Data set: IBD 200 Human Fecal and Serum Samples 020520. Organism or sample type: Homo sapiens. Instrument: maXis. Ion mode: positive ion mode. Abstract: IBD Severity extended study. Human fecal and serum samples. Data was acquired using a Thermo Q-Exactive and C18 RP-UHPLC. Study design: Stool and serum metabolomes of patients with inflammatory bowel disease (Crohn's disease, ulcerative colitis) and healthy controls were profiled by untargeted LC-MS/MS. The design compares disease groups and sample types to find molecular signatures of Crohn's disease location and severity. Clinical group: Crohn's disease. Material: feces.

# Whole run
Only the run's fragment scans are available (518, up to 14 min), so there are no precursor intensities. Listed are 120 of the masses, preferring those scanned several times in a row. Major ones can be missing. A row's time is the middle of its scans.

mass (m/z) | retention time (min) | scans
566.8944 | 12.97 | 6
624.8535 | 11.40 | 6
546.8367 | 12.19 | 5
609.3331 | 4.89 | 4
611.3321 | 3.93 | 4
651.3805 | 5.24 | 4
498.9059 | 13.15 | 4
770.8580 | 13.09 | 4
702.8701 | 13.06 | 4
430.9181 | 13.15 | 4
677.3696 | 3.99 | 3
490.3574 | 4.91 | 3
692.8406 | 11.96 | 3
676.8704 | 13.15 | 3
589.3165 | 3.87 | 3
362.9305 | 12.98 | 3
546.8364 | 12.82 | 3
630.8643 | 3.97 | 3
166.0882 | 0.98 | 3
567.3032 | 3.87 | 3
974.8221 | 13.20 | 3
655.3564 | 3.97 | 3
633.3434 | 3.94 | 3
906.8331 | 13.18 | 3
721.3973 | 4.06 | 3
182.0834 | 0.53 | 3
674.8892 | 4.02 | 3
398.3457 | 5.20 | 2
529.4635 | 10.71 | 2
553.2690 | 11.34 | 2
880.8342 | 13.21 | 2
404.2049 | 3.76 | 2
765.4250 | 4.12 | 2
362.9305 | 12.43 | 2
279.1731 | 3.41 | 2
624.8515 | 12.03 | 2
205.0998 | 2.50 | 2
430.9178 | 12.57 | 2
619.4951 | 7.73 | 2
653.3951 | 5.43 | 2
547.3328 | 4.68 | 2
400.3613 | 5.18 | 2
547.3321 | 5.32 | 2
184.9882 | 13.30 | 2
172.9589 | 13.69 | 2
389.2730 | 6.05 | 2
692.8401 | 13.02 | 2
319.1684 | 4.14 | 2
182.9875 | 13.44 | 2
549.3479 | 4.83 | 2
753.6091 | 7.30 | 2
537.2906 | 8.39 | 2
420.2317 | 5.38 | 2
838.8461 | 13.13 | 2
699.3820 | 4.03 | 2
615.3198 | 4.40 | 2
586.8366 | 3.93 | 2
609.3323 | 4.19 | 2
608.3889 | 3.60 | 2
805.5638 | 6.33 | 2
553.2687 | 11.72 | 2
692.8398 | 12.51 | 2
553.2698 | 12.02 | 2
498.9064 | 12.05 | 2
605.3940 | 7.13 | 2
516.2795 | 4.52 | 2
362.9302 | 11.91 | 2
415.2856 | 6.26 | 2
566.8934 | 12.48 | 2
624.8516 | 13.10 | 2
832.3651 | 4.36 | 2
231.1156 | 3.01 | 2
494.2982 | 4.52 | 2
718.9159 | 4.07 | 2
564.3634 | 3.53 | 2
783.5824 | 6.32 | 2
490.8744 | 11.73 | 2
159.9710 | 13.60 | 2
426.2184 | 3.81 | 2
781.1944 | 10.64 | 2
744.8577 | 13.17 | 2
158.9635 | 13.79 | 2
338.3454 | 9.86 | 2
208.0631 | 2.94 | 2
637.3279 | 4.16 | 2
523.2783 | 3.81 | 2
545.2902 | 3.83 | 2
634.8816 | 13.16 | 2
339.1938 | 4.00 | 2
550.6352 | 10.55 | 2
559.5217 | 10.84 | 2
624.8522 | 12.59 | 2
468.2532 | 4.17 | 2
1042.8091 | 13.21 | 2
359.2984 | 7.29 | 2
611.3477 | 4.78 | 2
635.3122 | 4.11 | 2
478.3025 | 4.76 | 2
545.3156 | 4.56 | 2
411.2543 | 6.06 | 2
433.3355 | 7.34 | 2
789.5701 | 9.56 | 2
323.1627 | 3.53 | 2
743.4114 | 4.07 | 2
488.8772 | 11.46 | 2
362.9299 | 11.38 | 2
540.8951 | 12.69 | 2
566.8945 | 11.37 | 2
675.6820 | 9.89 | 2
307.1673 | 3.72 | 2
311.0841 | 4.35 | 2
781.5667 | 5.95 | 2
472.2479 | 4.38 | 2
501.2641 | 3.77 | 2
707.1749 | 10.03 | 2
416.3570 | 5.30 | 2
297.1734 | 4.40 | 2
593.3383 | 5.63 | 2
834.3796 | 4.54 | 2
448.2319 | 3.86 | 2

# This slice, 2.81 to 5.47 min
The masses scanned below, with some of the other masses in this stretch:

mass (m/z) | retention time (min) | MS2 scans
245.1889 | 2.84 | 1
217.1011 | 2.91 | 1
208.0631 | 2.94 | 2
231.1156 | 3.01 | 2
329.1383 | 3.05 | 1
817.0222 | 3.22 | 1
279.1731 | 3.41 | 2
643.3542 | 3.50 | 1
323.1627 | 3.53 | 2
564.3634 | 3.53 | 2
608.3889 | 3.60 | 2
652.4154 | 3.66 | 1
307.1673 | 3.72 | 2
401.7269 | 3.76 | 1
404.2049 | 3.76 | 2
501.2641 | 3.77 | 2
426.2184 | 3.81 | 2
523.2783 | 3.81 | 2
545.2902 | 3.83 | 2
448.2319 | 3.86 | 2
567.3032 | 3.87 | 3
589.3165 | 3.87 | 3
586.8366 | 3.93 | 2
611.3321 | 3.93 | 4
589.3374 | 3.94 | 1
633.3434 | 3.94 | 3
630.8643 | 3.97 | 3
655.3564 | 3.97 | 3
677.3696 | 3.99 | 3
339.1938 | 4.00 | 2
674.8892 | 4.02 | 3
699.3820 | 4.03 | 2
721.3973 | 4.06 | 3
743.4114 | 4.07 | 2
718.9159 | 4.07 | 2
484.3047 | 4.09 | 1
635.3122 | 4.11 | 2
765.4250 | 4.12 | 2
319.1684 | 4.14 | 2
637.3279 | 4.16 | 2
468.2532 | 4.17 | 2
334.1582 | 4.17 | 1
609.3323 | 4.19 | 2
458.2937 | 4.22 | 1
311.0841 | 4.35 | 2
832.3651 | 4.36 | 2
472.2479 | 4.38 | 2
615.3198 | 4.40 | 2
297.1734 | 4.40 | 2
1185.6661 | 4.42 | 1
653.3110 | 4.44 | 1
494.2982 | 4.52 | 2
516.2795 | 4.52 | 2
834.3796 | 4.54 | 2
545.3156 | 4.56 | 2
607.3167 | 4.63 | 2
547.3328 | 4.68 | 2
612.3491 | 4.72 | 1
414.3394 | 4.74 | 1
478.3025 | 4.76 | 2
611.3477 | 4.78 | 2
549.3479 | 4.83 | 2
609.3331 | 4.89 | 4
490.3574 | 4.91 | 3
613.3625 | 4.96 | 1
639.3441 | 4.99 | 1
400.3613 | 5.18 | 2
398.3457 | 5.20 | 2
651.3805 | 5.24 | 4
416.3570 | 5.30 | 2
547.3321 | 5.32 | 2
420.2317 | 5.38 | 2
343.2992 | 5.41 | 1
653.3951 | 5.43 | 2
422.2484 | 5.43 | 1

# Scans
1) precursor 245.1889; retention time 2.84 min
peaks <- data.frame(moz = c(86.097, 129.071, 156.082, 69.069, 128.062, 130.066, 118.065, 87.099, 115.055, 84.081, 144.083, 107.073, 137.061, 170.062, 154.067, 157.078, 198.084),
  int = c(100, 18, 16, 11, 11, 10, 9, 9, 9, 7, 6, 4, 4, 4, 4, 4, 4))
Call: Likely formula C12H24N2O3 ([M+H]+, ion C12H25N2O3+). A better scan would help confirm this.
Annotated peaks: 130.066 C9H8N+; 129.071 C10H9+; 118.065 C8H8N+; 115.055 C9H7+; 86.097 C5H12N+ loss of C7H13NO3; 84.081 C5H10N+ loss of C7H15NO3; 69.069 C5H9+ loss of C7H16N2O3

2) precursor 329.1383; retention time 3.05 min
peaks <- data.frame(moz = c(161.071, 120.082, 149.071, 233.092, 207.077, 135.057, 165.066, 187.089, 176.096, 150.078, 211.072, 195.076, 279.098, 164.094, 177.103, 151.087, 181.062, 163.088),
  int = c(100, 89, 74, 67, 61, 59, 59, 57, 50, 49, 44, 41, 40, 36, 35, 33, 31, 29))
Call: Ion formula probably C14H21N2O7+. A better scan would help confirm this.
Chance of each structure for C14H20N2O7 [M+H]+: COC1=C(NC(C(=O)O)C(C)O)CC(CO)=CC1=NCC(=O)O, p=0.28; other, p=0.72
Annotated peaks: 279.098 C13H15N2O5+; 233.092 C12H13N2O3+; 211.072 C9H11N2O4+ loss of C5H10O3; 207.077 C10H11N2O3+ loss of C4H10O4; 195.076 C9H11N2O3+ loss of C5H10O4; 181.062 C8H9N2O3+ loss of C6H12O4; 177.103 C10H13N2O+ loss of C4H8O6; 165.066 C8H9N2O2+ loss of C6H12O5; 163.088 C9H11N2O+ loss of C5H10O6; 161.071 C9H9N2O+ loss of C5H12O6; 151.087 C8H11N2O+ loss of C6H10O6; 149.071 C8H9N2O+ loss of C6H12O6; 135.057 C7H7N2O+ loss of C7H14O6; 120.082 C8H10N+

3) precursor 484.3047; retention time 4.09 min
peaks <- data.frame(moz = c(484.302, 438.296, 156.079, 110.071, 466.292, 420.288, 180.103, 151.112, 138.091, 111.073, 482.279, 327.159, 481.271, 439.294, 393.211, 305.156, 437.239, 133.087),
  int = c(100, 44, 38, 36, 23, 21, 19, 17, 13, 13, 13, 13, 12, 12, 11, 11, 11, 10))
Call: Ion formula probably C24H42N3O7+. A better scan would help confirm this.
Annotated peaks: 484.302 C24H42N3O7+ precursor; 466.292 C24H40N3O6+ loss of H2O; 438.296 C23H40N3O5+ loss of CH2O2; 420.288 C23H38N3O4+ loss of CH2O2 + H2O; 305.156 C14H25O7+ loss of C10H17N3; 180.103 C10H14NO2+; 156.079 C11H10N+; 151.112 C10H15O+; 138.091 C8H12NO+; 110.071 C5H8N3+

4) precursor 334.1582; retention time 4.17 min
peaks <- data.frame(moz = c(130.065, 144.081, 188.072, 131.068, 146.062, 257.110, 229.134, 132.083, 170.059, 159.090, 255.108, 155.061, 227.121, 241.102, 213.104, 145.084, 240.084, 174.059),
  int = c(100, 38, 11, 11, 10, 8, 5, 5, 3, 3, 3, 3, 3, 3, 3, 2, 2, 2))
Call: [M+H]+ of C20H19N3O2; best candidate, uncertain: O=C(O)C(Cc1c[nH]c2ccccc12)NCc1c[nH]c2ccccc12. Likely class: Indoles and derivatives.
Chance of each structure for C20H19N3O2 [M+H]+: O=C(O)C(Cc1c[nH]c2ccccc12)NCc1c[nH]c2ccccc12, p=0.64; other, p=0.36
Annotated peaks: 257.110 C18H13N2+ loss of C2H7NO2; 229.134 C14H17N2O+ loss of C6H3NO; 188.072 C11H10NO2+ loss of C9H10N2; 144.081 C10H10N+ loss of C10H10N2O2; 130.065 C9H8N+

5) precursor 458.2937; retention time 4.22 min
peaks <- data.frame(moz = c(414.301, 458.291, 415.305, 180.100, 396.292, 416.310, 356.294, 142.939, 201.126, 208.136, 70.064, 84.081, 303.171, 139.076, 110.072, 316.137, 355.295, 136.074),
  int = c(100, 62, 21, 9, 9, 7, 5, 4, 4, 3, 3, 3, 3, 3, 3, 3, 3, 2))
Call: Ion formula probably C27H40NO5+.
Annotated peaks: 458.291 C27H40NO5+ precursor; 414.301 C26H40NO3+ loss of CO2; 396.292 C26H38NO2+ loss of CH2O3; 356.294 C24H38NO+ loss of C3H2O4

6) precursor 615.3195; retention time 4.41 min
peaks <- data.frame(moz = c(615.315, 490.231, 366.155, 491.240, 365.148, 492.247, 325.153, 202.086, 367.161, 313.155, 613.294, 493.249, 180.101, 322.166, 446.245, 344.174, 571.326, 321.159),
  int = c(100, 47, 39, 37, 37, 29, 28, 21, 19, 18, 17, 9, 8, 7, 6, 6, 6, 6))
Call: [M+Na]+ of C33H44N4O6; best candidate, uncertain: Urobilinogen, CCC1=C(C)C(Cc2[nH]c(Cc3[nH]c(CC4NC(=O)C(C)=C4CC)c(C)c3CCC(=O)O)c(CCC(=O)O)c2C)NC1=O. Likely class: Tetrapyrroles and derivatives.
Chance of each structure for C33H44N4O6 [M+Na]+: Urobilinogen, CCC1=C(C)C(Cc2[nH]c(Cc3[nH]c(CC4NC(=O)C(C)=C4CC)c(C)c3CCC(=O)O)c(CCC(=O)O)c2C)NC1=O, p=0.60; CCC1=C(C)C(Cc2[nH]c(Cc3[nH]c(CC4NC(=O)C(CC)=C4C)c(C)c3CCC(=O)O)c(CCC(=O)O)c2C)NC1=O, p=0.05; other, p=0.35
Annotated peaks: 615.315 C33H44N4NaO6+ precursor; 571.326 C32H44N4NaO4+ loss of CO2

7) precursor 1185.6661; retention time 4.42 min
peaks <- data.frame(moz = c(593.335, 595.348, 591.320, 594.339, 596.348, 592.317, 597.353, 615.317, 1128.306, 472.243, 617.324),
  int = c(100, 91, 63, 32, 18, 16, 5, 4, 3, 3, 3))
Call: Appears at about the same time as scan 6, and the two masses fit one molecule, C33H44N4O6, as [M+Na]+ there and [2M+H]+ here. That would make the ion C66H89N8O12+.

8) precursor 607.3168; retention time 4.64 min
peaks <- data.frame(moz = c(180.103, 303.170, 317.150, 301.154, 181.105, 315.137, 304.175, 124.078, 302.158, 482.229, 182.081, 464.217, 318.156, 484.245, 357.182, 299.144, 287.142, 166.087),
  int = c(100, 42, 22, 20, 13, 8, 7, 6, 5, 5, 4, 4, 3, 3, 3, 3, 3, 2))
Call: Likely formula C33H42N4O7 ([M+H]+, ion C33H43N4O7+). Likely class: Tetrapyrroles and derivatives.
Annotated peaks: 315.137 C22H19O2+; 303.170 C17H23N2O3+; 301.154 C17H21N2O3+; 182.081 C9H12NO3+; 180.103 C10H14NO2+

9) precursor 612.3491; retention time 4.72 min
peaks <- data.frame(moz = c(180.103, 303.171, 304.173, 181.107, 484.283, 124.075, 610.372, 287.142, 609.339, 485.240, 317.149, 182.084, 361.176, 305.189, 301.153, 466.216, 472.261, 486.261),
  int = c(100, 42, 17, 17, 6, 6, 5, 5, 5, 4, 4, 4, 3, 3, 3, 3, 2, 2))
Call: Likely formula C33H46N4O7 ([M+H]+, ion C33H47N4O7+). What was isolated is the M+1 isotope of that ion.

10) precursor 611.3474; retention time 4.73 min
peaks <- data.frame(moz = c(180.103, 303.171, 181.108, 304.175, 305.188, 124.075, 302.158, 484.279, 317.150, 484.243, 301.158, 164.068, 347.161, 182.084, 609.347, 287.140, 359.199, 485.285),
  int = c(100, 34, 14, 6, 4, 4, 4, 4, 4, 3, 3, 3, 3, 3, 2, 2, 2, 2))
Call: Likely formula C33H46N4O7 ([M+H]+, ion C33H47N4O7+). Likely class: Tetrapyrroles and derivatives.
Annotated peaks: 180.103 C10H14NO2+

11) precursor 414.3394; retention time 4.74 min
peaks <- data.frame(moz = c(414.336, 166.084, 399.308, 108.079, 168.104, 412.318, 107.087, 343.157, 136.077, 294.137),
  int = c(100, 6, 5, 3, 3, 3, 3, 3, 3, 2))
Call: Ion formula probably C27H44NO2+. Another ion of the same compound would help confirm this.
Annotated peaks: 414.336 C27H44NO2+ precursor; 166.084 C9H12NO2+; 136.077 C8H10NO+; 108.079 C7H10N+; 107.087 C8H11+

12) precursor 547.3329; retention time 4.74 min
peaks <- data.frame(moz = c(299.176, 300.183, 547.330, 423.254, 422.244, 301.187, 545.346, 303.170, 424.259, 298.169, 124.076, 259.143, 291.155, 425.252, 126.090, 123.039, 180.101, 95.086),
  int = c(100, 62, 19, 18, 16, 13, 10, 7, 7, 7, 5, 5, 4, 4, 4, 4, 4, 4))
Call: Likely formula C32H42N4O4 ([M+H]+, ion C32H43N4O4+).
Annotated peaks: 547.330 C32H43N4O4+ precursor; 423.254 C27H35O4+ loss of C5H8N4; 303.170 C17H23N2O3+; 180.101 C10H14NO2+; 126.090 C7H12NO+; 124.076 C7H10NO+; 123.039 C2H7N2O4+

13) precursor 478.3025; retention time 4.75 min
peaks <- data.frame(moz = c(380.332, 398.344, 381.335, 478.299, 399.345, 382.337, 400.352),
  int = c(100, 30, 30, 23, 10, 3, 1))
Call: Ion formula probably C27H44NO4S+. Likely class: Steroids and steroid derivatives.
Annotated peaks: 478.299 C27H44NO4S+ precursor; 398.344 C27H44NO+ loss of SO3; 380.332 C27H42N+ loss of H2O4S

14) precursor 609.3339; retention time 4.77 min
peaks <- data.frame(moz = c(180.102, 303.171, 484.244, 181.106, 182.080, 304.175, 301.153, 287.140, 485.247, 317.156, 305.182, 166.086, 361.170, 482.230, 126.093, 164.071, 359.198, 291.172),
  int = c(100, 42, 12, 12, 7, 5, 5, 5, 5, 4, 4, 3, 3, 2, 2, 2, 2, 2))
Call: Likely formula C33H44N4O7 ([M+H]+, ion C33H45N4O7+). Likely class: Tetrapyrroles and derivatives.
Annotated peaks: 182.080 C9H12NO3+; 180.102 C10H14NO2+

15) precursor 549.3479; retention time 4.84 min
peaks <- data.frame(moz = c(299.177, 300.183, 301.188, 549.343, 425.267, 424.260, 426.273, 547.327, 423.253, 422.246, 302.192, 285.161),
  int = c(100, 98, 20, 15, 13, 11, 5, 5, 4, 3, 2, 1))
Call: Likely formula C32H44N4O4 ([M+H]+, ion C32H45N4O4+). A better scan would help confirm this.
Annotated peaks: 549.343 C32H45N4O4+ precursor; 425.267 C27H37O4+ loss of C5H8N4; 423.253 C27H35O4+ loss of C5H10N4

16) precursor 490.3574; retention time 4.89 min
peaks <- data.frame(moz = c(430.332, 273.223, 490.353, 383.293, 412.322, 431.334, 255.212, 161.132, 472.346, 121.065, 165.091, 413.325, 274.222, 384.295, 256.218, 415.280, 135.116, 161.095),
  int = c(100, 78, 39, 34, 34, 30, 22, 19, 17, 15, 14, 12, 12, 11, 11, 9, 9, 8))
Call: Ion formula probably C29H48NO5+. A better scan would help confirm this.
Chance of each structure for C29H47NO5 [M+H]+: CC(=O)OC1CC(CO)CNC12OC1CC3C4CCC5CC(O)CCC5(C)C4CCC3(C)C1C2C (in silico), p=0.11; other, p=0.89
Annotated peaks: 490.353 C29H48NO5+ precursor; 472.346 C29H46NO4+ loss of H2O; 430.332 C27H44NO3+ loss of C2H4O2; 415.280 C26H39O4+ loss of C3H9NO; 412.322 C27H42NO2+ loss of C2H6O3; 383.293 C26H39O2+ loss of C3H9NO3; 273.223 C19H29O+; 255.212 C19H27+; 165.091 C10H13O2+; 161.132 C12H17+; 161.095 C11H13O+; 135.116 C10H15+; 121.065 C8H9O+

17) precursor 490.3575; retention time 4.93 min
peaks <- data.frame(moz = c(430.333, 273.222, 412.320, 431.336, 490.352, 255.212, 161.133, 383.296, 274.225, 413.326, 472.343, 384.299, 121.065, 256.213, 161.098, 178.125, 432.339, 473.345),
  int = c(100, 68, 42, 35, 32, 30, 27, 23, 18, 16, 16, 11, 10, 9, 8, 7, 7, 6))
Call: Ion formula probably C29H48NO5+. A better scan would help confirm this.
Annotated peaks: 490.352 C29H48NO5+ precursor; 472.343 C29H46NO4+ loss of H2O; 430.333 C27H44NO3+ loss of C2H4O2; 412.320 C27H42NO2+ loss of C2H6O3; 383.296 C26H39O2+ loss of C3H9NO3; 273.222 C19H29O+; 255.212 C19H27+; 161.133 C12H17+; 121.065 C8H9O+

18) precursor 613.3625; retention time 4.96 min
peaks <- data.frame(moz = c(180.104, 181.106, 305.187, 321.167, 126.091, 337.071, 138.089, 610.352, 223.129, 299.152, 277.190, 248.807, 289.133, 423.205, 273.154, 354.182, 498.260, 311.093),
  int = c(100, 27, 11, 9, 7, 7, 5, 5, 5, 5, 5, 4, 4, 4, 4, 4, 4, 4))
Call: Ion formula probably C33H49N4O7+.
Annotated peaks: 423.205 C23H27N4O4+ loss of C10H22O3; 354.182 C20H24N3O3+; 277.190 C16H25N2O2+; 273.154 C11H21N4O4+; 223.129 C8H19N2O5+; 180.104 C10H14NO2+; 126.091 C7H12NO+

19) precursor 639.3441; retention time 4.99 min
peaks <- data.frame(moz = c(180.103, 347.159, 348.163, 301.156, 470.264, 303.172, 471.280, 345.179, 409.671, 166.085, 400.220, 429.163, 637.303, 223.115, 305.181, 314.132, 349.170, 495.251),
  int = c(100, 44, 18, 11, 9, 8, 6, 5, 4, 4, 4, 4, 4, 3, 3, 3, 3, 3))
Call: Likely formula C34H46N4O8 ([M+H]+, ion C34H47N4O8+).
Annotated peaks: 180.103 C10H14NO2+; 166.085 C9H12NO2+

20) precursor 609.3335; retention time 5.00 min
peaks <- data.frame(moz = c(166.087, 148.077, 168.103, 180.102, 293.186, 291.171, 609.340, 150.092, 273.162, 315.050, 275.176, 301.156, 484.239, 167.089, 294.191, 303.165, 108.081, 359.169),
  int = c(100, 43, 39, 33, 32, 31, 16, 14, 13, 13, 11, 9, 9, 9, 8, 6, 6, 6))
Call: Ion formula probably C33H45N4O7+. A better scan would help confirm this.
Chance of each structure for C33H44N4O7 [M+H]+: CCC1=C(C)C(Cc2[nH]c(Cc3[nH]c(CC4NC(=O)C(C)=C4CCO)c(C)c3CCC(=O)O)c(CCC(=O)O)c2C)NC1=O, p=0.16; other, p=0.84
Annotated peaks: 484.239 C26H34N3O6+ loss of C7H11NO; 359.169 C18H23N4O4+; 303.165 C12H23N4O5+; 293.186 C16H25N2O3+; 180.102 C10H14NO2+; 168.103 C9H14NO2+; 166.087 C9H12NO2+; 150.092 C9H12NO+; 148.077 C9H10NO+; 108.081 C7H10N+

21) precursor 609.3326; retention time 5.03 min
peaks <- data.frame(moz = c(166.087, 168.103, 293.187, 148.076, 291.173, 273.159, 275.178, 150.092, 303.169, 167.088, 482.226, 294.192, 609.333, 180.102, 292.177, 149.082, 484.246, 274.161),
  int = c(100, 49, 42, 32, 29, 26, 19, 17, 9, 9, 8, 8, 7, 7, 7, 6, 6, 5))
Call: Likely formula C33H44N4O7 ([M+H]+, ion C33H45N4O7+). Likely class: Tetrapyrroles and derivatives. A better scan would help confirm this.
Annotated peaks: 609.333 C33H45N4O7+ precursor; 482.226 C26H32N3O6+ loss of C7H13NO; 273.159 C16H21N2O2+; 180.102 C10H14NO2+; 168.103 C9H14NO2+; 166.087 C9H12NO2+; 150.092 C9H12NO+; 148.076 C9H10NO+

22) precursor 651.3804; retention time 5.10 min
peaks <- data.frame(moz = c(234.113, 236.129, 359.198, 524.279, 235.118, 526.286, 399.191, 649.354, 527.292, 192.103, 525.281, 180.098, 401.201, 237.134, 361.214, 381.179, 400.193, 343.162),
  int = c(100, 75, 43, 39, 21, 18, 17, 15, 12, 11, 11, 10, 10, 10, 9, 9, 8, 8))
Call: Ion formula probably C36H51N4O7+.
Annotated peaks: 526.286 C29H40N3O6+ loss of C7H11NO; 236.129 C13H18NO3+; 234.113 C13H16NO3+; 192.103 C11H14NO2+; 180.098 C5H14N3O4+

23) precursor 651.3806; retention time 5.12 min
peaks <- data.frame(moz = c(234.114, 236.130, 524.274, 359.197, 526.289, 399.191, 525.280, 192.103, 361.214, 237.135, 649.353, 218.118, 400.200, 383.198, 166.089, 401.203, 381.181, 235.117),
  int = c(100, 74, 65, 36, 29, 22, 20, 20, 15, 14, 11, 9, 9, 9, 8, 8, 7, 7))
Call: Ion formula probably C36H51N4O7+.
Annotated peaks: 400.200 C25H26N3O2+; 236.130 C13H18NO3+; 234.114 C13H16NO3+; 218.118 C13H16NO2+; 192.103 C11H14NO2+

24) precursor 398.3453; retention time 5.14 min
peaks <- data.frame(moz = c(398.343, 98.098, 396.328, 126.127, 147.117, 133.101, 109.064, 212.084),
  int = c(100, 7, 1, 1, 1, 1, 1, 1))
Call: Ion formula probably C27H44NO+. A better scan would help confirm this.
Chance of each structure for C27H43NO [M+H]+: Solanidine, CC1CCC2C(C)C3C(CC4C5CC=C6CC(O)CCC6(C)C5CCC43C)N2C1, p=0.25; CC1CCC2C(C=O)C3CCC4C(CC5C4CCC4CCCCC45C)C3CN2C1, p=0.04; CC1CCC2C(C)C3CCC4C(CC5C4CCC4CC(=O)CCC45C)C3CN2C1 (in silico), p=0.04; other, p=0.67
Annotated peaks: 398.343 C27H44NO+ precursor; 147.117 C11H15+; 133.101 C10H13+; 126.127 C8H16N+; 109.064 C7H9O+; 98.098 C6H12N+

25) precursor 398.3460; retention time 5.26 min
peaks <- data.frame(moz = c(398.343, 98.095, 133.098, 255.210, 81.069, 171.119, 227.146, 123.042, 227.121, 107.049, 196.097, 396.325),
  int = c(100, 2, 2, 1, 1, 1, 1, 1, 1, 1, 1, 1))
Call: Ion formula probably C27H44NO+. A better scan would help confirm this.

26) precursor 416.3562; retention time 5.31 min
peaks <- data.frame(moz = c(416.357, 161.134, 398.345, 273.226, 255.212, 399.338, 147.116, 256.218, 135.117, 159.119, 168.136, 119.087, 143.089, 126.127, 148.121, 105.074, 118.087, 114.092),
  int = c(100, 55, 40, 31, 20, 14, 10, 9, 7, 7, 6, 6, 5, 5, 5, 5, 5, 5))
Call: [M+H]+ of C27H45NO2, probably Tomatidine, CC1CCC2(NC1)OC1CC3C4CCC5CC(O)CCC5(C)C4CCC3(C)C1C2C. Likely class: Steroids and steroid derivatives.
Chance of each structure for C27H45NO2 [M+H]+: Tomatidine, CC1CCC2(NC1)OC1CC3C4CCC5CC(O)CCC5(C)C4CCC3(C)C1C2C, p=0.86; other, p=0.14
Annotated peaks: 416.357 C27H46NO2+ precursor; 398.345 C27H44NO+ loss of H2O; 255.212 C19H27+ loss of C8H19NO2; 161.134 C12H17+; 147.116 C11H15+; 135.117 C10H15+; 126.127 C8H16N+; 119.087 C9H11+; 118.087 C5H12NO2+; 114.092 C6H12NO+

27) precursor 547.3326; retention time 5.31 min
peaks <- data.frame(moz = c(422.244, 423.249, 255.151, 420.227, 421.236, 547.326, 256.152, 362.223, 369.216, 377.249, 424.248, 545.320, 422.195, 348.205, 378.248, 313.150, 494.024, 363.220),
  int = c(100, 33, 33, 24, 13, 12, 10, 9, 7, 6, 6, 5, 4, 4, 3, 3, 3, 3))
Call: Ion formula probably C32H43N4O4+. Likely class: Tetrapyrroles and derivatives.
Annotated peaks: 421.236 C27H33O4+ loss of C5H10N4; 420.227 C25H30N3O3+ loss of C7H13NO; 377.249 C26H33O2+ loss of C6H10N4O2; 369.216 C22H29N2O3+ loss of C10H14N2O; 362.223 C23H28N3O+ loss of C9H15NO3; 255.151 C16H19N2O+

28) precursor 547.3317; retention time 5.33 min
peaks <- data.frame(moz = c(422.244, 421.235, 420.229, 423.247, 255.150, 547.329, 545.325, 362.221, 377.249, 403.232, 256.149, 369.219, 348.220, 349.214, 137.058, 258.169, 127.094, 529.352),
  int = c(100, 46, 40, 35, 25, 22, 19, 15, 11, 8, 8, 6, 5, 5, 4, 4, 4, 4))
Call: Ion formula probably C32H43N4O4+. Likely class: Tetrapyrroles and derivatives.
Annotated peaks: 421.235 C27H33O4+ loss of C5H10N4; 403.232 C21H31N4O4+ loss of C11H12; 377.249 C26H33O2+ loss of C6H10N4O2; 362.221 C23H28N3O+ loss of C9H15NO3; 255.150 C16H19N2O+

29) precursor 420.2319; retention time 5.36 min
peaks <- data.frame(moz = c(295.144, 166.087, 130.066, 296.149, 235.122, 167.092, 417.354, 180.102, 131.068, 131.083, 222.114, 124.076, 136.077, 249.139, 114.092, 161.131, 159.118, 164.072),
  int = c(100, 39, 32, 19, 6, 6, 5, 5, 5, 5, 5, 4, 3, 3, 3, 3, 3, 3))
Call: Ion formula probably C25H30N3O3+.
Annotated peaks: 295.144 C18H19N2O2+ loss of C7H11NO; 235.122 C16H15N2+ loss of C9H15NO3; 222.114 C12H16NO3+ loss of C13H14N2; 180.102 C10H14NO2+; 166.087 C9H12NO2+; 131.083 C5H11N2O2+; 130.066 C9H8N+; 124.076 C7H10NO+

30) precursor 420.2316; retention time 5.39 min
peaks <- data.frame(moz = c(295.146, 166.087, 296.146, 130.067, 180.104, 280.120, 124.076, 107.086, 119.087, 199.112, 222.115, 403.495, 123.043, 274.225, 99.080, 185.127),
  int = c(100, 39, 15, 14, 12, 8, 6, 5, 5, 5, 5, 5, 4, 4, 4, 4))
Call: Ion formula probably C25H30N3O3+.
Annotated peaks: 199.112 C14H15O+; 180.104 C10H14NO2+; 166.087 C9H12NO2+; 130.067 C9H8N+; 124.076 C7H10NO+; 119.087 C9H11+; 107.086 C8H11+; 99.080 C6H11O+

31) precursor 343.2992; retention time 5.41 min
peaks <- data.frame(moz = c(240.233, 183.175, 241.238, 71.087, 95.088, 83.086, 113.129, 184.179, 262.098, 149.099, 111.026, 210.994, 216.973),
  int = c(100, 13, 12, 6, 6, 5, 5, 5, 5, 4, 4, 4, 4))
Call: Ion formula probably C19H39N2O3+. A better scan would help confirm this.
Annotated peaks: 240.233 C15H30NO+ loss of C4H9NO2; 183.175 C12H23O+ loss of C7H16N2O2; 83.086 C6H11+

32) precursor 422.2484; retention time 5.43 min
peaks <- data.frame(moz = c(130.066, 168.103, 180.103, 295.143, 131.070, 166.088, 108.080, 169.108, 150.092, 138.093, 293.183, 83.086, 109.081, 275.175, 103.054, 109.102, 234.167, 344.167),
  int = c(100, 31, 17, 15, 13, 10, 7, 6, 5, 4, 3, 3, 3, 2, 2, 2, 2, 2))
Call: Likely formula C25H31N3O3 ([M+H]+, ion C25H32N3O3+).
Annotated peaks: 295.143 C18H19N2O2+ loss of C7H13NO; 180.103 C10H14NO2+; 168.103 C9H14NO2+; 150.092 C9H12NO+; 130.066 C9H8N+; 108.080 C7H10N+

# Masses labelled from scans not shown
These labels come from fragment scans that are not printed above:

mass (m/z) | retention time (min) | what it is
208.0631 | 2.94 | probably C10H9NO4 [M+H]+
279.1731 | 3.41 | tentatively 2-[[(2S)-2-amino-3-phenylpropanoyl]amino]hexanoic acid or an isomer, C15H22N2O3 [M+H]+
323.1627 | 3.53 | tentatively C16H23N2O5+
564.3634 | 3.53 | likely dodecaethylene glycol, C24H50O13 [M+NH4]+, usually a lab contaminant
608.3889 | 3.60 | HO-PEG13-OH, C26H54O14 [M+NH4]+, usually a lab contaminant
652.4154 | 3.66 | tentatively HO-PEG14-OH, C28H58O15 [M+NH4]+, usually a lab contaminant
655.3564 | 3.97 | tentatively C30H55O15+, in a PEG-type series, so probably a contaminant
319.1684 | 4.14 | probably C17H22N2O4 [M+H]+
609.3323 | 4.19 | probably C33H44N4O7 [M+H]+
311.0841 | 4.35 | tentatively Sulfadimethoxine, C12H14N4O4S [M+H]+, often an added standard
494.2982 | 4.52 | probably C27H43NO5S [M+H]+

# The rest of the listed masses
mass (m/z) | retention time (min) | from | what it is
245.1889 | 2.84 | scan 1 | probably C12H24N2O3 [M+H]+
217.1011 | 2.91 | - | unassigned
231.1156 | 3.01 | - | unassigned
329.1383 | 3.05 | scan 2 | tentatively C14H21N2O7+
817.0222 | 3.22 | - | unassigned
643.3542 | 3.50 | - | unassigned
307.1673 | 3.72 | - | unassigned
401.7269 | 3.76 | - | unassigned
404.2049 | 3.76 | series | probably an ethoxylated polymer, in a series 44.026 Da apart in neutral mass
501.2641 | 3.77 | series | probably an ethoxylated polymer, in a series 44.026 Da apart in neutral mass
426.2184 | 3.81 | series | probably an ethoxylated polymer, in a series 44.026 Da apart in neutral mass
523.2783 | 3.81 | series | probably an ethoxylated polymer, in a series 44.026 Da apart in neutral mass
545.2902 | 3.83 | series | probably an ethoxylated polymer, in a series 44.026 Da apart in neutral mass
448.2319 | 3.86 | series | probably an ethoxylated polymer, in a series 44.026 Da apart in neutral mass
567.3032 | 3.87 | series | probably an ethoxylated polymer, in a series 44.026 Da apart in neutral mass
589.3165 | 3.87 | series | probably an ethoxylated polymer, in a series 44.026 Da apart in neutral mass
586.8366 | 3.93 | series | probably an ethoxylated polymer, in a series 44.026 Da apart in neutral mass
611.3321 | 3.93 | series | probably an ethoxylated polymer, in a series 44.026 Da apart in neutral mass
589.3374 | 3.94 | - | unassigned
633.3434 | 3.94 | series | probably an ethoxylated polymer, in a series 44.026 Da apart in neutral mass
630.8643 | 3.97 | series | probably an ethoxylated polymer, in a series 44.026 Da apart in neutral mass
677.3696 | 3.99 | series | probably an ethoxylated polymer, in a series 44.026 Da apart in neutral mass
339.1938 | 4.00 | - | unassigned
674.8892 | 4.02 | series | probably an ethoxylated polymer, in a series 44.026 Da apart in neutral mass
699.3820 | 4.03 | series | probably an ethoxylated polymer, in a series 44.026 Da apart in neutral mass
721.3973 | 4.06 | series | probably an ethoxylated polymer, in a series 44.026 Da apart in neutral mass
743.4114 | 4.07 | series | probably an ethoxylated polymer, in a series 44.026 Da apart in neutral mass
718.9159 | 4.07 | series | probably an ethoxylated polymer, in a series 44.026 Da apart in neutral mass
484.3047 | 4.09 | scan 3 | tentatively C24H42N3O7+
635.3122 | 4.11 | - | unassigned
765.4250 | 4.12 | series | probably an ethoxylated polymer, in a series 44.026 Da apart in neutral mass
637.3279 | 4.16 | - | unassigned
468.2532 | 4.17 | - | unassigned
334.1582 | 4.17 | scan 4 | tentatively O=C(O)C(Cc1c[nH]c2ccccc12)NCc1c[nH]c2ccccc12, C20H19N3O2 [M+H]+
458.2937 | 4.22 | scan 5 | tentatively C27H40NO5+
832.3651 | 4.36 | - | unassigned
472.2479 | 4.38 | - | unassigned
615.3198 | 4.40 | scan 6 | tentatively Urobilinogen, C33H44N4O6 [M+Na]+
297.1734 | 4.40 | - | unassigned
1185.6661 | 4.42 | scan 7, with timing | probably [2M+H]+ of the molecule that gives 615.3198 (tentatively Urobilinogen)
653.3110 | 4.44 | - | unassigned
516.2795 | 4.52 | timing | probably [M+Na]+ of the molecule that gives 494.2982 (C27H43NO5S)
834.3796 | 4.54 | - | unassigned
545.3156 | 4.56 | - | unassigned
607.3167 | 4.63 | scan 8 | probably C33H42N4O7 [M+H]+
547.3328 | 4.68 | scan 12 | probably C32H42N4O4 [M+H]+
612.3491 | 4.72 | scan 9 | perhaps an isotope peak of C33H47N4O7+
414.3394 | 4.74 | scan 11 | tentatively C27H44NO2+
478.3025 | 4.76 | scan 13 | tentatively C27H44NO4S+
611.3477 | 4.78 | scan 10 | probably C33H46N4O7 [M+H]+
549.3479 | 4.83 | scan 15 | probably C32H44N4O4 [M+H]+
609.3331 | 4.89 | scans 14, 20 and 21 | probably C33H44N4O7 [M+H]+
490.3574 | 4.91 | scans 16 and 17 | tentatively C29H48NO5+
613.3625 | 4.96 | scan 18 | tentatively C33H49N4O7+
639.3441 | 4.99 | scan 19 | probably C34H46N4O8 [M+H]+
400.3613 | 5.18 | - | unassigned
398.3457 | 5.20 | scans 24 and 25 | tentatively C27H44NO+
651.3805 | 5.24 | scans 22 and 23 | tentatively C36H51N4O7+
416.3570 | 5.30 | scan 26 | likely Tomatidine, C27H45NO2 [M+H]+
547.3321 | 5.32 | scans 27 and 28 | tentatively C32H43N4O4+
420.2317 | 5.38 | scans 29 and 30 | tentatively C25H30N3O3+
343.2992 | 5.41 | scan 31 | tentatively C19H39N2O3+
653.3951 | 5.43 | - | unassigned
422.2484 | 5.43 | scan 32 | probably C25H31N3O3 [M+H]+

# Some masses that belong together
- At 4.40 min, 2 masses probably come from one molecule, tentatively Urobilinogen (C33H44N4O6): 615.3198 [M+Na]+ and 1185.6661 [2M+H]+.
- At 4.52 min, 2 masses probably come from one molecule, C27H43NO5S: 494.2982 [M+H]+ and 516.2795 [M+Na]+.